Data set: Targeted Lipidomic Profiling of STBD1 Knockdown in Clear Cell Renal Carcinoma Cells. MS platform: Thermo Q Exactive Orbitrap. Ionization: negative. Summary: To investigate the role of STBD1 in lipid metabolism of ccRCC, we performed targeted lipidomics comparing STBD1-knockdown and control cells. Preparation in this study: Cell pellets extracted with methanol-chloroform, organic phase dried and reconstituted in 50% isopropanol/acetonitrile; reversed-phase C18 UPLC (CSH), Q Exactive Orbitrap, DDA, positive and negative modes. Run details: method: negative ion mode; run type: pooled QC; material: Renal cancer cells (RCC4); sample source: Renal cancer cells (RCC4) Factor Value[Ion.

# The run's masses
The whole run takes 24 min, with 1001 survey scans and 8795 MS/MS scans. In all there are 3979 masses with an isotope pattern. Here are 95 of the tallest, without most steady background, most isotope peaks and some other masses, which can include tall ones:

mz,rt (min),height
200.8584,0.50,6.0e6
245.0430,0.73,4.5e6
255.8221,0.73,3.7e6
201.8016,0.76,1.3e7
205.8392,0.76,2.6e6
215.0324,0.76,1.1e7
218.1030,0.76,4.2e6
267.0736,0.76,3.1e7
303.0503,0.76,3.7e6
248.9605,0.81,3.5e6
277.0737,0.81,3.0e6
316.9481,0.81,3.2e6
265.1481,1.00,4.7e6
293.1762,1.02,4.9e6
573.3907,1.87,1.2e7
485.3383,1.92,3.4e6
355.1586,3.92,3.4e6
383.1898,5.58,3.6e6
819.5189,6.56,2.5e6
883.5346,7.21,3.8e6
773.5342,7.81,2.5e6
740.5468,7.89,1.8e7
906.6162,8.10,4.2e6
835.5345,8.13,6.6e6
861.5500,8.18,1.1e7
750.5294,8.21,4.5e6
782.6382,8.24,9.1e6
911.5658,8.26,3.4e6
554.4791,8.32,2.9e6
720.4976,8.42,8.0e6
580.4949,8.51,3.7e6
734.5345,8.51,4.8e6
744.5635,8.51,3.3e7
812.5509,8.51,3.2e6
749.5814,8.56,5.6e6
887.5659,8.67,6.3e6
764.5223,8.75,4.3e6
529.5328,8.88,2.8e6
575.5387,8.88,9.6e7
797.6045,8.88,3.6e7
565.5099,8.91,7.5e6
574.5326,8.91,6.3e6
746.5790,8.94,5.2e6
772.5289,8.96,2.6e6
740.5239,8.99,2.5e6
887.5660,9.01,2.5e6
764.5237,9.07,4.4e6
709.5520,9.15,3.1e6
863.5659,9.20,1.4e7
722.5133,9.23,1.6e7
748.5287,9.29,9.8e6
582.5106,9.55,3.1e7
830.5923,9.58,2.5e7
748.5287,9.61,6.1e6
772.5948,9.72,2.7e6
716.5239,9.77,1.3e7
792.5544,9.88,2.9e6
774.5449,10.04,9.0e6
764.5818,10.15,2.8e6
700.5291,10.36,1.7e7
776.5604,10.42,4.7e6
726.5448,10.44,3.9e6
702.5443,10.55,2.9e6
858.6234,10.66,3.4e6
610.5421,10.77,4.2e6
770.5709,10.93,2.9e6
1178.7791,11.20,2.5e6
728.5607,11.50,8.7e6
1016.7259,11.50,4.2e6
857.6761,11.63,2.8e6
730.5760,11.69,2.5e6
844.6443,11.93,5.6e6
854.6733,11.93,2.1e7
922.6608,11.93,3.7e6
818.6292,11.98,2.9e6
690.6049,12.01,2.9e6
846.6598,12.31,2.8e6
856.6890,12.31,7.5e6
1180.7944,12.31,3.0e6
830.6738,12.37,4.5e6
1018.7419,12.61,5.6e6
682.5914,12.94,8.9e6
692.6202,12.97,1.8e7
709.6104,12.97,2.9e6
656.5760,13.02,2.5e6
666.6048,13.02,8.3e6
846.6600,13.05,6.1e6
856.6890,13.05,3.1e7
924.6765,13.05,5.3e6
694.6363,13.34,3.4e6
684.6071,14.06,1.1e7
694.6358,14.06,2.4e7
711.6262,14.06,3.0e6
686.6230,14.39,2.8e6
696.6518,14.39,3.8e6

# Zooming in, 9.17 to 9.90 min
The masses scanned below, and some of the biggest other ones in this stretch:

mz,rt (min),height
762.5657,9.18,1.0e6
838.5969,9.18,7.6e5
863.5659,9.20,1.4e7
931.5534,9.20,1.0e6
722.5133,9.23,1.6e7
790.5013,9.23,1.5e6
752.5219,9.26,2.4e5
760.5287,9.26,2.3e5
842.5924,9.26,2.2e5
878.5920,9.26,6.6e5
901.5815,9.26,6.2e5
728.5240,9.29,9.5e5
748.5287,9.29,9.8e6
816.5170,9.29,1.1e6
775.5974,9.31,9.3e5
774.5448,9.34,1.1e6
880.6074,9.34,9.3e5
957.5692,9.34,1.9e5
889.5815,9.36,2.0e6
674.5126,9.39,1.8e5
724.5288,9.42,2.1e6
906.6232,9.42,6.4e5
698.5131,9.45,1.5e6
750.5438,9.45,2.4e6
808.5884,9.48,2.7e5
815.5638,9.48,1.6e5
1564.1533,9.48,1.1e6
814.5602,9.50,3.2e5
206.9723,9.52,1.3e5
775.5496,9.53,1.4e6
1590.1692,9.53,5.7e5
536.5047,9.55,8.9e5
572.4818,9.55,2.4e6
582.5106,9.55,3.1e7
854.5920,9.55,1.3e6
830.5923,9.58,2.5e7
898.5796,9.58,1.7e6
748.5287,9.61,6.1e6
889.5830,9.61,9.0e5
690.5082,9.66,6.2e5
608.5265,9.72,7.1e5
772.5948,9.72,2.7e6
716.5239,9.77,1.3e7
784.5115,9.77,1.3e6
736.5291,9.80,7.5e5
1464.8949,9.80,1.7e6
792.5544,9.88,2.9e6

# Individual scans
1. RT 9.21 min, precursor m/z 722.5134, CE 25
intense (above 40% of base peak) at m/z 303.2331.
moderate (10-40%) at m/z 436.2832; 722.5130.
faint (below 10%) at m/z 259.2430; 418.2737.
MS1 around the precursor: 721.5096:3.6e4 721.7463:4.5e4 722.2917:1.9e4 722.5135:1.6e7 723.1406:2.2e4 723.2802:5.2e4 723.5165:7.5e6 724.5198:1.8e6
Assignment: Composition C41H73NO7P-; not identified further. Estimated probability 1.00. Class: Glycerophospholipids.
Peak assignments:
- 722.5130 = C41H73NO7P- (precursor)
- 436.2832 = C21H43NO6P-
- 418.2737 = C21H41NO5P-
- 303.2331 = C20H31O2-
- 259.2430 = C19H31-

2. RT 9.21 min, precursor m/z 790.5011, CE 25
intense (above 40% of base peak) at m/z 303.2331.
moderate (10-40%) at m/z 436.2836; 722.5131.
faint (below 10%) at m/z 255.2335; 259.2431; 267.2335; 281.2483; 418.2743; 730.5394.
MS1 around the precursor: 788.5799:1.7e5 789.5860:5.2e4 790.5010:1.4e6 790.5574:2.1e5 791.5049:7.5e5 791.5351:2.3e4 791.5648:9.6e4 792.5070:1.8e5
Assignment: Lipid PE O-36:5 (C41H74NO7P, [M-H+HCOONa]-); chains and positions are not fixed. Another ion of the same compound would help confirm this. Estimated probability 0.91.
Peak assignments:
- 722.5131 = C41H73NO7P- (CHNaO2 lost)
- 303.2331 = C20H31O2-
- 267.2335 = C17H31O2-
- 259.2431 = C19H31-

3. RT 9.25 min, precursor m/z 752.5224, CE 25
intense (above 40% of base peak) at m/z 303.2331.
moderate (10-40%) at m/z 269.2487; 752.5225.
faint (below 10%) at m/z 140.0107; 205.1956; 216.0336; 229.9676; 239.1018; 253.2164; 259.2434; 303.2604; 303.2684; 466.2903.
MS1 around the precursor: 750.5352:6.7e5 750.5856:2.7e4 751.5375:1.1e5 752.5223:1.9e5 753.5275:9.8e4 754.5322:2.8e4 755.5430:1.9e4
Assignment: The fragments point to phosphatidylethanolamine: PE 17:0_20:4, C42H76NO8P, [M-H]-. Double-bond positions are not determined.
Peak assignments:
- 752.5225 = C42H75NO8P- (precursor)
- 303.2331 = C20H31O2-
- 269.2487 = C17H33O2-
- 259.2434 = C19H31-
- 253.2164 = C16H29O2-

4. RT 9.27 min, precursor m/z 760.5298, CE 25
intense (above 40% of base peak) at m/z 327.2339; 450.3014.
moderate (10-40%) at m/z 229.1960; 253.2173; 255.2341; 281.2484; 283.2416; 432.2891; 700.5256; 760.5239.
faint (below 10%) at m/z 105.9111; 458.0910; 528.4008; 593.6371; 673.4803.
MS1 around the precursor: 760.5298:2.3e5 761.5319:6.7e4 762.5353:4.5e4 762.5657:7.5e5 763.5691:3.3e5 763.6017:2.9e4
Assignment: Ion C44H75NO7P-, likely [M-H]- of C44H76NO7P; structure open. Estimated probability 0.96. Class: Glycerophospholipids.
Peak assignments:
- 760.5239 = C44H75NO7P- (precursor)
- 450.3014 = C29H40NO3-
- 432.2891 = C22H43NO5P-
- 281.2484 = C18H33O2-
- 253.2173 = C16H29O2-
- 229.1960 = C17H25-

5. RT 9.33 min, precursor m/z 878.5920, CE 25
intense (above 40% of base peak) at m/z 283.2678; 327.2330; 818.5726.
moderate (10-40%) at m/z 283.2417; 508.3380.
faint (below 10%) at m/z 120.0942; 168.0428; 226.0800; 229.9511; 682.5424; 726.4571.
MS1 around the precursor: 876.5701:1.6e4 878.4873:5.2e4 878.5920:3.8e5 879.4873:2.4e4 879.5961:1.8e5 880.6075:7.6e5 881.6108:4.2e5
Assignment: A weak lead: PC 40:6, C48H84NO8P, [M+HCOO]-. Estimated probability 0.53.
Peak assignments:
- 818.5726 = C47H81NO8P- (C2H4O2 lost)
- 682.5424 = C43H72NO5- (C6H13O5P lost)
- 327.2330 = C22H31O2-
- 168.0428 = C4H11NO4P-

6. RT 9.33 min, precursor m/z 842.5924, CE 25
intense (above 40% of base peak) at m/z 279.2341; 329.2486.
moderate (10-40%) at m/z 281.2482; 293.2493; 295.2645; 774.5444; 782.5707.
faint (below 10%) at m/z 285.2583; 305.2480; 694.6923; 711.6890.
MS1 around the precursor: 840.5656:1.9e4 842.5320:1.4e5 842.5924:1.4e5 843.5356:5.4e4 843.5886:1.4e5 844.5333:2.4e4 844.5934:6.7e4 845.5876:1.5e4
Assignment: Fragments are those of a phosphatidylcholine. Mass fits PC 37:3, C45H84NO8P, as [M+HCOO]-. Only the total of carbons and double bonds is known.
Peak assignments:
- 782.5707 = C44H81NO8P- (C2H4O2 lost)
- 774.5444 = C45H77NO7P-
- 329.2486 = C22H33O2-
- 305.2480 = C20H33O2-
- 295.2645 = C19H35O2-
- 293.2493 = C19H33O2-
- 285.2583 = C21H33-
- 281.2482 = C18H33O2-

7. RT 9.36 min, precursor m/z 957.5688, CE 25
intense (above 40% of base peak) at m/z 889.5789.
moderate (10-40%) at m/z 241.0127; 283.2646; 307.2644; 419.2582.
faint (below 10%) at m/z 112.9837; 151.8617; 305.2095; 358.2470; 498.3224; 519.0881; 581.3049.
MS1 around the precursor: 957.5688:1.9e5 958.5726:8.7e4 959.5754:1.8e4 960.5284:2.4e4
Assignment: Best ion formula, uncertain: C48H87NaO15P-. Another ion of the same compound would help confirm this. Estimated probability 0.70.
Peak assignments:
- 419.2582 = C28H35O3-
- 307.2644 = C20H35O2-
- 305.2095 = C17H30NaO3-
- 283.2646 = C18H35O2-

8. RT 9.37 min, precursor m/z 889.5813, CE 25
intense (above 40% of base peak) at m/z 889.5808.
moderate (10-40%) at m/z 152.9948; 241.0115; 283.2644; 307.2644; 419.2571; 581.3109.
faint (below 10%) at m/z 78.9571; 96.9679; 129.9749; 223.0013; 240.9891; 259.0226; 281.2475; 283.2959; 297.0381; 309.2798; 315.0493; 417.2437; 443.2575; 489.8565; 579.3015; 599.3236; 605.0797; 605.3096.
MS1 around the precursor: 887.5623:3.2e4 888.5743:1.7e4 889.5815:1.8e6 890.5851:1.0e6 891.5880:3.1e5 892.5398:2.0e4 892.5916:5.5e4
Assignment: Fragments are those of a phosphatidylinositol. Mass fits PI 18:0_20:2, C47H87O13P, as [M-H]-. Double-bond positions are not determined.
Peak assignments:
- 889.5808 = C47H86O13P- (precursor)
- 605.3096 = C29H50O11P-
- 581.3109 = C27H50O11P-
- 443.2575 = C23H40O6P-
- 419.2571 = C21H40O6P-
- 417.2437 = C28H33O3-
- 315.0493 = C9H16O10P-
- 309.2798 = C20H37O2-
- 307.2644 = C20H35O2-
- 297.0381 = C9H14O9P-
- 283.2644 = C18H35O2-
- 259.0226 = C6H12O9P-
- 241.0115 = C6H10O8P-
- 223.0013 = C6H8O7P-

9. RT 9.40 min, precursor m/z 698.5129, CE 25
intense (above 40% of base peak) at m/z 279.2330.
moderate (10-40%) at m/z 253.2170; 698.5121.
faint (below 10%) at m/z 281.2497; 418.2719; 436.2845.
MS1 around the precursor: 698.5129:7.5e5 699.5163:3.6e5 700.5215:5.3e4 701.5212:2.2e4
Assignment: Ion C39H73NO7P-, likely [M-H]- of C39H74NO7P; structure open. Estimated probability 1.00. Class: Glycerophospholipids.
Peak assignments:
- 698.5121 = C39H73NO7P- (precursor)
- 436.2845 = C21H43NO6P-
- 279.2330 = C18H31O2-
- 253.2170 = C16H29O2-

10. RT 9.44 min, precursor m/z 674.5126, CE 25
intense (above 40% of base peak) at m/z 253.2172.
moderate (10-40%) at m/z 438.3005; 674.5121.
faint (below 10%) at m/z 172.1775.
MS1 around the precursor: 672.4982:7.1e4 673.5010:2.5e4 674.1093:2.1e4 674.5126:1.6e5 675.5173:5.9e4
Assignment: Ion C37H73NO7P-, likely [M-H]- of C37H74NO7P; structure open. Estimated probability 0.82. Class: Glycerophospholipids.
Peak assignments:
- 674.5121 = C37H73NO7P- (precursor)
- 253.2172 = C16H29O2-

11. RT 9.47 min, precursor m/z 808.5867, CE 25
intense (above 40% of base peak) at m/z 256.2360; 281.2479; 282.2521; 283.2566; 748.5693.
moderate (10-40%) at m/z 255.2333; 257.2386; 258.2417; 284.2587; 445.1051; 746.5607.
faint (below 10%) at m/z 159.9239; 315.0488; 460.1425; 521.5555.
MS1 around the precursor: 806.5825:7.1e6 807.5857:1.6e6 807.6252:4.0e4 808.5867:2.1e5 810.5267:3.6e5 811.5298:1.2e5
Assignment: Best ion formula, uncertain: C46H83NO8P-. Another ion of the same compound would help confirm this.

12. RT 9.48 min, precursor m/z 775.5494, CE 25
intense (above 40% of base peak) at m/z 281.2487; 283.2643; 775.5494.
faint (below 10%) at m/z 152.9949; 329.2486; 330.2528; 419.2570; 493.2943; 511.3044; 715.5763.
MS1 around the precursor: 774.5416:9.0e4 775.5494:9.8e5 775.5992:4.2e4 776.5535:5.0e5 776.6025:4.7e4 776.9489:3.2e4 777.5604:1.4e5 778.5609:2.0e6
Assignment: The fragments point to phosphatidylglycerol (or its isomer BMP): PG 18:0_18:1, C42H81O10P, [M-H]-. Double-bond positions are not determined.
Peak assignments:
- 775.5494 = C42H80O10P- (precursor)
- 419.2570 = C21H40O6P-
- 283.2643 = C18H35O2-
- 281.2487 = C18H33O2-
- 152.9949 = C3H6O5P-

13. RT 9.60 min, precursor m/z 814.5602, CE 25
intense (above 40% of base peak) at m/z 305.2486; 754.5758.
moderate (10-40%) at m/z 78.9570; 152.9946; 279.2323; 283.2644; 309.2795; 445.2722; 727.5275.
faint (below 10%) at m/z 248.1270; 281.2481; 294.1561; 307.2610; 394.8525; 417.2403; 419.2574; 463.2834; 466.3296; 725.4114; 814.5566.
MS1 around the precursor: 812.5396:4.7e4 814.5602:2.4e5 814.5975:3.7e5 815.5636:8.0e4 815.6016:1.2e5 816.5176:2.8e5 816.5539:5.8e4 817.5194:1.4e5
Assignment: Lipid PS 38:2 (C44H82NO10P, [M-H]-); chains and positions are not fixed. Estimated probability 0.91.
Peak assignments:
- 814.5566 = C44H81NO10P- (precursor)
- 727.5275 = C41H76O8P- (C3H5NO2 lost)
- 466.3296 = C23H49NO6P-
- 463.2834 = C23H44O7P-
- 445.2722 = C23H42O6P-
- 419.2574 = C21H40O6P-
- 417.2403 = C21H38O6P-
- 309.2795 = C20H37O2-
- 305.2486 = C20H33O2-
- 283.2644 = C18H35O2-
- 281.2481 = C18H33O2-
- 279.2323 = C18H31O2-

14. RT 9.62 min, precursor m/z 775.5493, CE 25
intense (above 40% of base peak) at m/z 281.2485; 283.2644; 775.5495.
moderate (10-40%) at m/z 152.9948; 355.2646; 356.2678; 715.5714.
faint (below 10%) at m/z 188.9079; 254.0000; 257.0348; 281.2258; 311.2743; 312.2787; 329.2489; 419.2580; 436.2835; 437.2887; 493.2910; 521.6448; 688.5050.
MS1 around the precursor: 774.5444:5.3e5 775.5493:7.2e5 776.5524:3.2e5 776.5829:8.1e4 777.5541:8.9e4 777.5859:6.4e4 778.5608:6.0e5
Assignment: PG 18:0_18:1, C42H81O10P, [M-H]-; phosphatidylglycerol (or its isomer BMP) by its class-specific fragments. Chain lengths come from the fragments; sn-positions and double-bond positions are open.
Peak assignments:
- 775.5495 = C42H80O10P- (precursor)
- 419.2580 = C28H35O3-
- 355.2646 = C24H35O2-
- 329.2489 = C22H33O2-
- 311.2743 = C23H35-
- 283.2644 = C18H35O2-
- 281.2485 = C18H33O2-

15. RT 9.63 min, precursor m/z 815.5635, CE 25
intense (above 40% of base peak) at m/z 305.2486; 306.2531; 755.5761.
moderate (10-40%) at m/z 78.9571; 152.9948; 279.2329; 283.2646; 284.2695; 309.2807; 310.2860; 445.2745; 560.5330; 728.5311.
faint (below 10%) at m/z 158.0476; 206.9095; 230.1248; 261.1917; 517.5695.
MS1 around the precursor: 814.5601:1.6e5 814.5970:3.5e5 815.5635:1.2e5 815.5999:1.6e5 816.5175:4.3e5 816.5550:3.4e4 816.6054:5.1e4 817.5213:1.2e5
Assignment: Best ion formula, uncertain: C44H81NO10P-. What was isolated is the M+1 isotope of that ion. The spectrum may be mixed.

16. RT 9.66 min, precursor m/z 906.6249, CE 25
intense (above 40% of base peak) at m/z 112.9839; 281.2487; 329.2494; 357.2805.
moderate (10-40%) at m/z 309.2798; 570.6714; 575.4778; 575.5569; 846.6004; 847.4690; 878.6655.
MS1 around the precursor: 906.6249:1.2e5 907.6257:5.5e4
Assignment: PC 42:6, C50H88NO8P, [M+HCOO]-; phosphatidylcholine by its class-specific fragments.
Peak assignments:
- 846.6004 = C49H85NO8P- (C2H4O2 lost)
- 575.5569 = C42H71-
- 357.2805 = C24H37O2-
- 329.2494 = C22H33O2-
- 309.2798 = C20H37O2-
- 281.2487 = C18H33O2-

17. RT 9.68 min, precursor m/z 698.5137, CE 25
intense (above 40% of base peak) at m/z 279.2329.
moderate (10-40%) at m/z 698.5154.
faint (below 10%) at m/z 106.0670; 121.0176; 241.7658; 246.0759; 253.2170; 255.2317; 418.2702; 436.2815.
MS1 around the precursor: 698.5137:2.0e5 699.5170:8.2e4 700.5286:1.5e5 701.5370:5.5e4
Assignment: Ion C39H73NO7P-, likely [M-H]- of C39H74NO7P; structure open. Estimated probability 0.98. Class: Glycerophospholipids.
Peak assignments:
- 698.5154 = C39H73NO7P- (precursor)
- 279.2329 = C18H31O2-
- 253.2170 = C16H29O2-

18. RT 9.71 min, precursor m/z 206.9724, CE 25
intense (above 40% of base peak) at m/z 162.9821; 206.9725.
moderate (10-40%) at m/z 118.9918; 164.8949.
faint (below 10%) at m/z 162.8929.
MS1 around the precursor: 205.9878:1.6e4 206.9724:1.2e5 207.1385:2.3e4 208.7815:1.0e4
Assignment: Likely inorganic or metal-containing ion. Estimated probability 0.80.

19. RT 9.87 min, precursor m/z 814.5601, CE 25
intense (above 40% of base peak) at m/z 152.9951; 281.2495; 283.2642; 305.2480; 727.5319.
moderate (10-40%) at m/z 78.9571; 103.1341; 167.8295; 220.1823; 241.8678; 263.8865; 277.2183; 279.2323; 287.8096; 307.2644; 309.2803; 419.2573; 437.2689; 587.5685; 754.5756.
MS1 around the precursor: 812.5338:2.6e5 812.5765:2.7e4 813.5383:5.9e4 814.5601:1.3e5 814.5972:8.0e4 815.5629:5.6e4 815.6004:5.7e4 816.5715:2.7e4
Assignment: PS 38:2, C44H82NO10P, [M-H]-; phosphatidylserine by its class-specific fragments. Sum composition; the individual chains are not resolved.
Peak assignments:
- 437.2689 = C28H37O4-
- 419.2573 = C21H40O6P-
- 309.2803 = C20H37O2-
- 307.2644 = C20H35O2-
- 305.2480 = C20H33O2-
- 283.2642 = C18H35O2-
- 279.2323 = C18H31O2-
- 220.1823 = C15H24O-•
- 152.9951 = C3H6O5P-

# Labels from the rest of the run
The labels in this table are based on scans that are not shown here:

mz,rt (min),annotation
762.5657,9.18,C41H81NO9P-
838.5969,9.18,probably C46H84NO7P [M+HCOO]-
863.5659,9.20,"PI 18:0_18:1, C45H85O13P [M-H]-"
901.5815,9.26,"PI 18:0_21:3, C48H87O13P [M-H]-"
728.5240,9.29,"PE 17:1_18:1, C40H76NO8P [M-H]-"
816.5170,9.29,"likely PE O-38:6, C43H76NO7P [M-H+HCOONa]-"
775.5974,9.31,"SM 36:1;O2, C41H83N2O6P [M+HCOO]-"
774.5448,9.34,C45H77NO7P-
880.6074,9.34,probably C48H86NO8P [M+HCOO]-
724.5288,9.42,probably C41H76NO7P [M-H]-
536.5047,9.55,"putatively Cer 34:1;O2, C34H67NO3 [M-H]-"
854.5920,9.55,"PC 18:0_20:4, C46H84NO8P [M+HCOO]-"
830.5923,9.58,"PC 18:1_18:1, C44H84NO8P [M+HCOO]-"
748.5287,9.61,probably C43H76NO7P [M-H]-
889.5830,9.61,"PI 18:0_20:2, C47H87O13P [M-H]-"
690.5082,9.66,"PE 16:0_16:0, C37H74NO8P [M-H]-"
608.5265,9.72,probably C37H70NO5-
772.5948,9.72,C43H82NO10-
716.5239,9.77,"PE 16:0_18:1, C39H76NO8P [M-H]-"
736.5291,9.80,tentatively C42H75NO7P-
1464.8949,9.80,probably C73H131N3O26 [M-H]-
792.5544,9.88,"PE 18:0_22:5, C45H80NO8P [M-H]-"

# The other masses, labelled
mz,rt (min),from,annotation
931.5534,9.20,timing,probably [M-H+HCOONa]- of the molecule that gives 863.5659 (PI 18:0_18:1)
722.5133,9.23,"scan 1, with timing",probably [M-H]- of the molecule that gives 790.5013 (likely PE O-36:5)
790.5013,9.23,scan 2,"likely PE O-36:5, C41H74NO7P [M-H+HCOONa]-"
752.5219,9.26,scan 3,"PE 17:0_20:4, C42H76NO8P [M-H]-"
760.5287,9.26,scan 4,probably C44H76NO7P [M-H]-
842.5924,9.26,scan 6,"PC 37:3, C45H84NO8P [M+HCOO]-"
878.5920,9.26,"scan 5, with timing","tentatively PC 40:6, C48H84NO8P [M+HCOO]-, though it may just be [M-H+CH3COONa]- of the molecule that gives 842.5924 (PC 37:3)"
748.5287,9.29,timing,probably [M-H]- of the molecule that gives 816.5170 (likely PE O-38:6)
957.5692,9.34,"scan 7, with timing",probably [M-H+HCOONa]- of the molecule that gives 889.5815 (PI 18:0_20:2)
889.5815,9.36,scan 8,"PI 18:0_20:2, C47H87O13P [M-H]-"
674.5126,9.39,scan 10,probably C37H74NO7P [M-H]-
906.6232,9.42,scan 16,"PC 42:6, C50H88NO8P [M+HCOO]-"
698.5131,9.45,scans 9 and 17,probably C39H74NO7P [M-H]-
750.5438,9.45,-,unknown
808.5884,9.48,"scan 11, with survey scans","probably an isotope peak of 804.5765, and not the ion that its scan alone suggests"
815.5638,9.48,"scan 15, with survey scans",probably an isotope peak of 814.5602
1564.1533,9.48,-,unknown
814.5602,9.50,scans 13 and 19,"PS 38:2, C44H82NO10P [M-H]-"
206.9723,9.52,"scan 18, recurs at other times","probably an inorganic or metal-containing ion (perhaps background, or a peak's tail)"
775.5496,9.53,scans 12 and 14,"PG 18:0_18:1 or its isomer BMP, C42H81O10P [M-H]-"
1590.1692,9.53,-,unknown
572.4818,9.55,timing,probably [M+Cl]- of the molecule that gives 536.5047 (putatively Cer 34:1;O2)
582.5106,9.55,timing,probably [M+HCOO]- of the molecule that gives 536.5047 (putatively Cer 34:1;O2)
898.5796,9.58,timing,probably [M+HCOO+HCOONa]- of the molecule that gives 830.5923 (PC 18:1_18:1)
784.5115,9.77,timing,probably [M-H+HCOONa]- of the molecule that gives 716.5239 (PE 16:0_18:1)

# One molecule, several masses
- At 9.20 min, 2 masses probably come from one molecule, PI 18:0_18:1 (C45H85O13P): 863.5659 [M-H]- and 931.5534 [M-H+HCOONa]-.
- At 9.23 min, 2 masses probably come from one molecule, likely PE O-36:5 (C41H74NO7P): 790.5013 [M-H+HCOONa]- and 722.5133 [M-H]-.
- At 9.29 min, 2 masses probably come from one molecule, likely PE O-38:6 (C43H76NO7P): 816.5170 [M-H+HCOONa]- and 748.5287 [M-H]-.
- At 9.36 min, 2 masses probably come from one molecule, PI 18:0_20:2 (C47H87O13P): 889.5815 [M-H]- and 957.5692 [M-H+HCOONa]-.
- At 9.55 min, 3 masses probably come from one molecule, putatively Cer 34:1;O2 (C34H67NO3): 536.5047 [M-H]-, 582.5106 [M+HCOO]- and 572.4818 [M+Cl]-.
- At 9.58 min, 2 masses probably come from one molecule, PC 18:1_18:1 (C44H84NO8P): 830.5923 [M+HCOO]- and 898.5796 [M+HCOO+HCOONa]-.
- At 9.77 min, 2 masses probably come from one molecule, PE 16:0_18:1 (C39H76NO8P): 716.5239 [M-H]- and 784.5115 [M-H+HCOONa]-.